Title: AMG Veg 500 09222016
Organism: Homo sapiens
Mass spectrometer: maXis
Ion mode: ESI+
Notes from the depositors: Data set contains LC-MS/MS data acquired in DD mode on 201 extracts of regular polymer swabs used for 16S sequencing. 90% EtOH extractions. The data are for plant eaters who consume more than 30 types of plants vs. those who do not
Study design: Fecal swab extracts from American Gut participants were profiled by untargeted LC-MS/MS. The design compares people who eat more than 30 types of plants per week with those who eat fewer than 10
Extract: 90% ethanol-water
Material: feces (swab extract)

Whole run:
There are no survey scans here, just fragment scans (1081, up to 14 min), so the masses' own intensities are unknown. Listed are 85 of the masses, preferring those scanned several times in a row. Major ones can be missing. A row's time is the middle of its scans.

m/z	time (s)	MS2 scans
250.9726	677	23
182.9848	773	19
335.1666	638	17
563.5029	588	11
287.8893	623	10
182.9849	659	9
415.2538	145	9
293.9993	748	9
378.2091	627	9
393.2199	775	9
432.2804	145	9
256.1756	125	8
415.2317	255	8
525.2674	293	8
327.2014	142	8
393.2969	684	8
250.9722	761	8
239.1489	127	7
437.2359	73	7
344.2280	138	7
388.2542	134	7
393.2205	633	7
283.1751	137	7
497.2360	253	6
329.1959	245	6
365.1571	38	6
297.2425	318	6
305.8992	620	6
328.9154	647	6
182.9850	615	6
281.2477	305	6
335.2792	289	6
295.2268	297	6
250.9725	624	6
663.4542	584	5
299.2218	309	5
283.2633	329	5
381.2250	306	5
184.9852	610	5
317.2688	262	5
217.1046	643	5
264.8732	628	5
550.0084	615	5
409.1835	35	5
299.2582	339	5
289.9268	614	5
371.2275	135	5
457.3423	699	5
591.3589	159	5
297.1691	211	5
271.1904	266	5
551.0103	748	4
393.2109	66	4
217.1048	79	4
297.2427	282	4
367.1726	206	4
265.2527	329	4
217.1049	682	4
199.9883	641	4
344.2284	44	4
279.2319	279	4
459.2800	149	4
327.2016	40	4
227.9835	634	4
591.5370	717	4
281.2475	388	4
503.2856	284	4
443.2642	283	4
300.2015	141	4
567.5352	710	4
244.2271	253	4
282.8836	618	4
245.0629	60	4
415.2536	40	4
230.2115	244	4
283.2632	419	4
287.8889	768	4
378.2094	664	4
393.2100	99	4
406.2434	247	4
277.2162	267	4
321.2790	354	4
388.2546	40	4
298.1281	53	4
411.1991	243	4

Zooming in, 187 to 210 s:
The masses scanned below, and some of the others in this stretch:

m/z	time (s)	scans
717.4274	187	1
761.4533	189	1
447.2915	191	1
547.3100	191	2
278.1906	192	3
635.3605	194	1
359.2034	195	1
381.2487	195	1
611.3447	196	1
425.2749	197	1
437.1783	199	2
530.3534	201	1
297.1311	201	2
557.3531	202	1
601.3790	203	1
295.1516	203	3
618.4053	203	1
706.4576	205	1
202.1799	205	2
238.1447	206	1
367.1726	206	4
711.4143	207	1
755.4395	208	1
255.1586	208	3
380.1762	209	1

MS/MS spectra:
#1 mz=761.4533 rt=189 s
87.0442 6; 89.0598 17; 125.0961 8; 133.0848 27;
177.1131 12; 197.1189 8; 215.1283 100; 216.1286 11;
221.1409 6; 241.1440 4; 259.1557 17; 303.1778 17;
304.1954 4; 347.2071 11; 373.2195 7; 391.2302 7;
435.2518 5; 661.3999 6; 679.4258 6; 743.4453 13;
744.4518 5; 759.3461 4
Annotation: Small ions: 89.0598 C4H9O2+, 87.0442 C4H7O2+. No formula scored well. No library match.

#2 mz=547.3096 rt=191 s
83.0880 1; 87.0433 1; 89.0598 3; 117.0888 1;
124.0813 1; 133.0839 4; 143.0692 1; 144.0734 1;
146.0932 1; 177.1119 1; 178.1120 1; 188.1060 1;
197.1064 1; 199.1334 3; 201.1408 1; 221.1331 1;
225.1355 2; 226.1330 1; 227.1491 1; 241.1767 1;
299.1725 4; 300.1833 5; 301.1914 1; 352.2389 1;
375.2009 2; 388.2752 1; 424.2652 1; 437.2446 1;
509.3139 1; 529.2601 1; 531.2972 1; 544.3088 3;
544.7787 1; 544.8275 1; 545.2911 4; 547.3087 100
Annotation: Ion formula probably C23H43N6O9+. This spectrum alone may not be enough to confirm it.

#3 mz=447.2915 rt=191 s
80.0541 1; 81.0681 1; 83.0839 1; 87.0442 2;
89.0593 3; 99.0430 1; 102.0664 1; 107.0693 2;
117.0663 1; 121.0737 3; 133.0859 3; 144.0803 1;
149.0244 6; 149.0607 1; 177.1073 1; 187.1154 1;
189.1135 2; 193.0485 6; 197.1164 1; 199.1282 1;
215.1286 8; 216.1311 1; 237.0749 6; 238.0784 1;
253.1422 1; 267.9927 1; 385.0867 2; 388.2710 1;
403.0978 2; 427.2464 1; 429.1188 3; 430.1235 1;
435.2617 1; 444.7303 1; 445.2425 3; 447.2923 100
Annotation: Ion formula probably C21H44NaO8+. This ion alone may not settle the call.

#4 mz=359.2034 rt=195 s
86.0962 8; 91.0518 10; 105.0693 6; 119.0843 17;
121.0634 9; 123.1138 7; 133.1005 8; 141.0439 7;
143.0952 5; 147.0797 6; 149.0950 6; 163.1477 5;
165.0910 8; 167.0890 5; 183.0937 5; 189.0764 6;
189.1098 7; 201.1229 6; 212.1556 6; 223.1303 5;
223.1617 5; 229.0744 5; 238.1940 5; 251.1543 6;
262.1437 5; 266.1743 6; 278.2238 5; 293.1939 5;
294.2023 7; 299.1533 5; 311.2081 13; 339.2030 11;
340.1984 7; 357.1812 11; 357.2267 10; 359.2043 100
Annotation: Ion formula probably C14H27N6O5+. This spectrum alone may not be enough to confirm it.

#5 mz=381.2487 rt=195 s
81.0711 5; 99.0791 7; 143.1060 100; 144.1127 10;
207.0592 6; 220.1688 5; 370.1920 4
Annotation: Small ions: 144.1127 C6H14N3O+, 143.1060 C8H15O2+. No formula scored well. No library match.

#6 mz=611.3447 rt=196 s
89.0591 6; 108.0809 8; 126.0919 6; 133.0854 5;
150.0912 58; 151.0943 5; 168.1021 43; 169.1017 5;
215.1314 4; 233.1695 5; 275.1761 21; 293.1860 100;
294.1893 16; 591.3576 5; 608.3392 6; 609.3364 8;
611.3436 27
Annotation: Small ions: 150.0912 C9H12NO+, 89.0591 C4H9O2+. No formula scored well. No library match.

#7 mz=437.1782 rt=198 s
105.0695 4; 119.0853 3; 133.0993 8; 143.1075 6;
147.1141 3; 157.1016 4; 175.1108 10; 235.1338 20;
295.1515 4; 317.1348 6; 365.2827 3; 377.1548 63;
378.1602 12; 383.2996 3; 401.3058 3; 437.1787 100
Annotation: Ion formula probably C20H30NaO9+. This scan alone may not settle the call.
Annotated peaks: m/z 437.1787 C20H30NaO9+ (precursor) | m/z 377.1548 C18H26NaO7+ (loss of C2H4O2) | m/z 317.1348 C16H22NaO5+ | m/z 175.1108 C12H15O+ | m/z 119.0853 C9H11+ | m/z 105.0695 C8H9+

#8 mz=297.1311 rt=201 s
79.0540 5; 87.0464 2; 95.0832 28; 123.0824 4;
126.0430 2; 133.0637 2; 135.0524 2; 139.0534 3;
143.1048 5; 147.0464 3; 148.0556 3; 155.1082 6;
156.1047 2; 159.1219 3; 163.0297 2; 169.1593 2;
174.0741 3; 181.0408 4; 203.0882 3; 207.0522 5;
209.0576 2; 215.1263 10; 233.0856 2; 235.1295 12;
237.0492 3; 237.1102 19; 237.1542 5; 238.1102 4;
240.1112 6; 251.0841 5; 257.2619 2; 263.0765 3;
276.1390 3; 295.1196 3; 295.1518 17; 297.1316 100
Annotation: Precursor loses C2H4O2 to 237.1102. Small ions: 79.0540 C6H7+. No formula scored well. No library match.

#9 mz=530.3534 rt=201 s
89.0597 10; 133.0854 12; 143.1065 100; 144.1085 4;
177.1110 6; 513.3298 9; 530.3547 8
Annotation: Likely CCCCCC(=O)OCCOCCOCCOCCOCCOCCOCCOCCOCCO (C24H48O11, [M+NH4]+).
Annotated peaks: m/z 530.3547 C24H52NO11+ (precursor) | m/z 177.1110 C8H17O4+ from *CCOCCOCCOCCO | m/z 143.1065 C8H15O2+ from *CCOC(=O)CCCCC | m/z 133.0854 C6H13O3+ from *CCOCCOCCO | m/z 89.0597 C4H9O2+ from *CCOCCO
Candidates for C24H48O11 [M+NH4]+, with the chance of each: CCCCCC(=O)OCCOCCOCCOCCOCCOCCOCCOCCOCCO, p=0.72 | none of these, p=0.28

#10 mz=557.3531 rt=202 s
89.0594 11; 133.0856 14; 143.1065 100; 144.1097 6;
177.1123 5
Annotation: Likely CCCCCC(=O)OCCOCCOCCOCCOCCOCCOCCOCCOCCOCCO (C26H52O12, [M+H]+). Likely class: Fatty Acyls.
Annotated peaks: m/z 177.1123 C8H17O4+ from *CCOCCOCCOCCO | m/z 143.1065 C8H15O2+ from *CCOC(=O)CCCCC | m/z 133.0856 C6H13O3+ from *CCOCCOCCO | m/z 89.0594 C4H9O2+ from *CCOCCO
Candidates for C26H52O12 [M+H]+, with the chance of each: CCCCCC(=O)OCCOCCOCCOCCOCCOCCOCCOCCOCCOCCO, p=0.75 | none of these, p=0.25

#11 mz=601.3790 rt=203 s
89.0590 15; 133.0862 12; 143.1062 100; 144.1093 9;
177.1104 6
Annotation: Ion formula probably C28H57O13+.
Annotated peaks: m/z 143.1062 C8H15O2+ | m/z 133.0862 C6H13O3+ | m/z 89.0590 C4H9O2+
Candidates for C28H56O13 [M+H]+, with the chance of each: CCCCCC(=O)OCCOCCOCCOCCOCCOCCOCCOCCOCCOCCOCCO, p=0.48 | none of these, p=0.52

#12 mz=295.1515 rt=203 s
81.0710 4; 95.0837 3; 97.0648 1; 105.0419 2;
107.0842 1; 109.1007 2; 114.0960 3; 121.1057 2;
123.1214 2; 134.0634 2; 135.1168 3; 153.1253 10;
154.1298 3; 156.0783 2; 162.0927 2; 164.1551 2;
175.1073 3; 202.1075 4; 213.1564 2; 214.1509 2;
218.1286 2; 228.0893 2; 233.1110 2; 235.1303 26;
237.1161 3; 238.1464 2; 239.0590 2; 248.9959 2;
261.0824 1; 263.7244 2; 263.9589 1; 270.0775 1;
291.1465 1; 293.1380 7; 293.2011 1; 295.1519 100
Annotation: C14H24NaO5+; most likely C14H24O5 as [M+Na]+. No structure assigned. This scan alone may not settle the call.
Annotated peaks: m/z 295.1519 C14H24NaO5+ (precursor) | m/z 235.1303 C12H20NaO3+ (loss of C2H4O2) | m/z 153.1253 C8H18NaO+ | m/z 135.1168 C10H15+ | m/z 109.1007 C8H13+ | m/z 107.0842 C8H11+ | m/z 97.0648 C6H9O+
Candidates for C14H24O5 [M+Na]+, with the chance of each: CC(=O)OC1CC(C(C)(C)O)C(OC(C)=O)CC1C, p=0.29 | CC(=O)OCC(C)C1OCC(OC(C)=O)C(C)C1C, p=0.04 | CCC1(C(C)C)OC(OC(C)=O)C(OC(C)=O)C1C, p=0.04 | [(3R,4S)-2-acetyloxy-4,5,5-triethyloxolan-3-yl] acetate, CCC1C(OC(C)=O)C(OC(C)=O)OC1(CC)CC, p=0.03 | none of these, p=0.60

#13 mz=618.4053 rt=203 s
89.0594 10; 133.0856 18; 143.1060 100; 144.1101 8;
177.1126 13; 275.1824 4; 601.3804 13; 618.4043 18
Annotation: Tentatively CCCCCC(=O)OCCOCCOCCOCCOCCOCCOCCOCCOCCOCCOCCO (C28H56O13, [M+NH4]+).
Annotated peaks: m/z 618.4043 C28H60NO13+ (precursor) | m/z 143.1060 C8H15O2+ | m/z 133.0856 C6H13O3+ | m/z 89.0594 C4H9O2+
Candidates for C28H56O13 [M+NH4]+, with the chance of each: CCCCCC(=O)OCCOCCOCCOCCOCCOCCOCCOCCOCCOCCOCCO, p=0.69 | CCC(C)(C)C(=O)OCCOCCOCCOCCOCCOCCOCCOCCOCCOCCOCCO, p=0.03 | none of these, p=0.28

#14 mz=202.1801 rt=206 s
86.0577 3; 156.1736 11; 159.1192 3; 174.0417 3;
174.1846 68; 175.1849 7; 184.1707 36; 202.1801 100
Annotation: Ion formula C11H24NO2+; adduct and structure open. This scan alone may not settle the call.
Annotated peaks: m/z 202.1801 C11H24NO2+ (precursor) | m/z 174.1846 C10H24NO+ (loss of CO) | m/z 156.1736 C10H22N+ (loss of CH2O2)
Candidates for C11H23NO2 [M+H]+, with the chance of each: 11-aminoundecanoicacid, NCCCCCCCCCCC(=O)O, p=0.28 | none of these, p=0.72

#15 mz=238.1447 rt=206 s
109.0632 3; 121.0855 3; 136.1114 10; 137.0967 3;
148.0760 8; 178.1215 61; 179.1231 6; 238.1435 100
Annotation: C13H20NO3+; most likely C13H19NO3 as [M+H]+. No structure assigned. This scan alone may not settle the call.
Annotated peaks: m/z 238.1435 C13H20NO3+ (precursor) | m/z 178.1215 C11H16NO+ (loss of C2H4O2) | m/z 148.0760 C9H10NO+ (loss of C4H10O2) | m/z 136.1114 C9H14N+ | m/z 121.0855 C5H13O3+

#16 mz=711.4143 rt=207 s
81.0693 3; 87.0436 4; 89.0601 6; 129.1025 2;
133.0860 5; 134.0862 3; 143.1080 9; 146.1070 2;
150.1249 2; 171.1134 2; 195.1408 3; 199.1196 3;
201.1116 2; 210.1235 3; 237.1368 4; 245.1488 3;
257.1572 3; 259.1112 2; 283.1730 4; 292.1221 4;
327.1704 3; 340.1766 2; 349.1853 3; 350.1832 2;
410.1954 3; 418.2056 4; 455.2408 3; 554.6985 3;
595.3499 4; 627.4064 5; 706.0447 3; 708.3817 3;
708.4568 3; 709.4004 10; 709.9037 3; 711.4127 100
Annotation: Small ions: 87.0436 C4H7O2+, 81.0693 C6H9+. No formula scored well. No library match.

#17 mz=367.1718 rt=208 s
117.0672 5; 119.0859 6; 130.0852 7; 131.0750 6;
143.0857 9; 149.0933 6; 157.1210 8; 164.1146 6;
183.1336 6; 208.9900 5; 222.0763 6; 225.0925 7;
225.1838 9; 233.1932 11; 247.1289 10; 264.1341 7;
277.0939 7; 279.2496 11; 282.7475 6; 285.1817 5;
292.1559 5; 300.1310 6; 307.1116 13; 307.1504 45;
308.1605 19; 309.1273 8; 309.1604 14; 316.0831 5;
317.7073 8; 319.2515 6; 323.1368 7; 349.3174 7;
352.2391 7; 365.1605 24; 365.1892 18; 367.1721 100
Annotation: Ion formula C17H28NaO7+; adduct and structure open. This scan alone may not settle the call.

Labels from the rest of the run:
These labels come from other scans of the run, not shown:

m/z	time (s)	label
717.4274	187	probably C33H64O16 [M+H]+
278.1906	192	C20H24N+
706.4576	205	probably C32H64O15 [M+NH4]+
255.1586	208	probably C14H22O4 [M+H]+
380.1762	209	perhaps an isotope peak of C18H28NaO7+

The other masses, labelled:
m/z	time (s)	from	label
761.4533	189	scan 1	not assigned
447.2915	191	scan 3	tentatively C21H44NaO8+
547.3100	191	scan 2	tentatively C23H43N6O9+
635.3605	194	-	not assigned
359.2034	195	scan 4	tentatively C14H27N6O5+
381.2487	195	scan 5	not assigned
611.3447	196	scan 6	not assigned
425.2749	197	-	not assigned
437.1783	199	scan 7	tentatively C20H30NaO9+
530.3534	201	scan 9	likely CCCCCC(=O)OCCOCCOCCOCCOCCOCCOCCOCCOCCO, C24H48O11 [M+NH4]+, usually a lab contaminant
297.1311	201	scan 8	not assigned
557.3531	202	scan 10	likely CCCCCC(=O)OCCOCCOCCOCCOCCOCCOCCOCCOCCOCCO, C26H52O12 [M+H]+, usually a lab contaminant
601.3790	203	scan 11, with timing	probably [M+H]+ of the molecule that gives 618.4053 (tentatively CCCCCC(=O)OCCOCCOCCOCCOCCOCCOCCOCCOCCOCCOCCO), usually a lab contaminant
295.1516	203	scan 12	probably C14H24O5 [M+Na]+
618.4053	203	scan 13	tentatively CCCCCC(=O)OCCOCCOCCOCCOCCOCCOCCOCCOCCOCCOCCO, C28H56O13 [M+NH4]+, usually a lab contaminant
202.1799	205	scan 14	probably C11H24NO2+
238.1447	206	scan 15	probably C13H19NO3 [M+H]+
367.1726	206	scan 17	probably C17H28NaO7+
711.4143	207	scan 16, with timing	probably [M+Na]+ of the molecule that gives 706.4576 (C32H64O15)
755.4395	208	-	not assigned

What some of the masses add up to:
- At 203 s, 2 masses probably come from one molecule, tentatively CCCCCC(=O)OCCOCCOCCOCCOCCOCCOCCOCCOCCOCCOCCO (C28H56O13), usually a lab contaminant: 618.4053 [M+NH4]+ and 601.3790 [M+H]+.
- At 205 s, 2 masses probably come from one molecule, C32H64O15: 706.4576 [M+NH4]+ and 711.4143 [M+Na]+.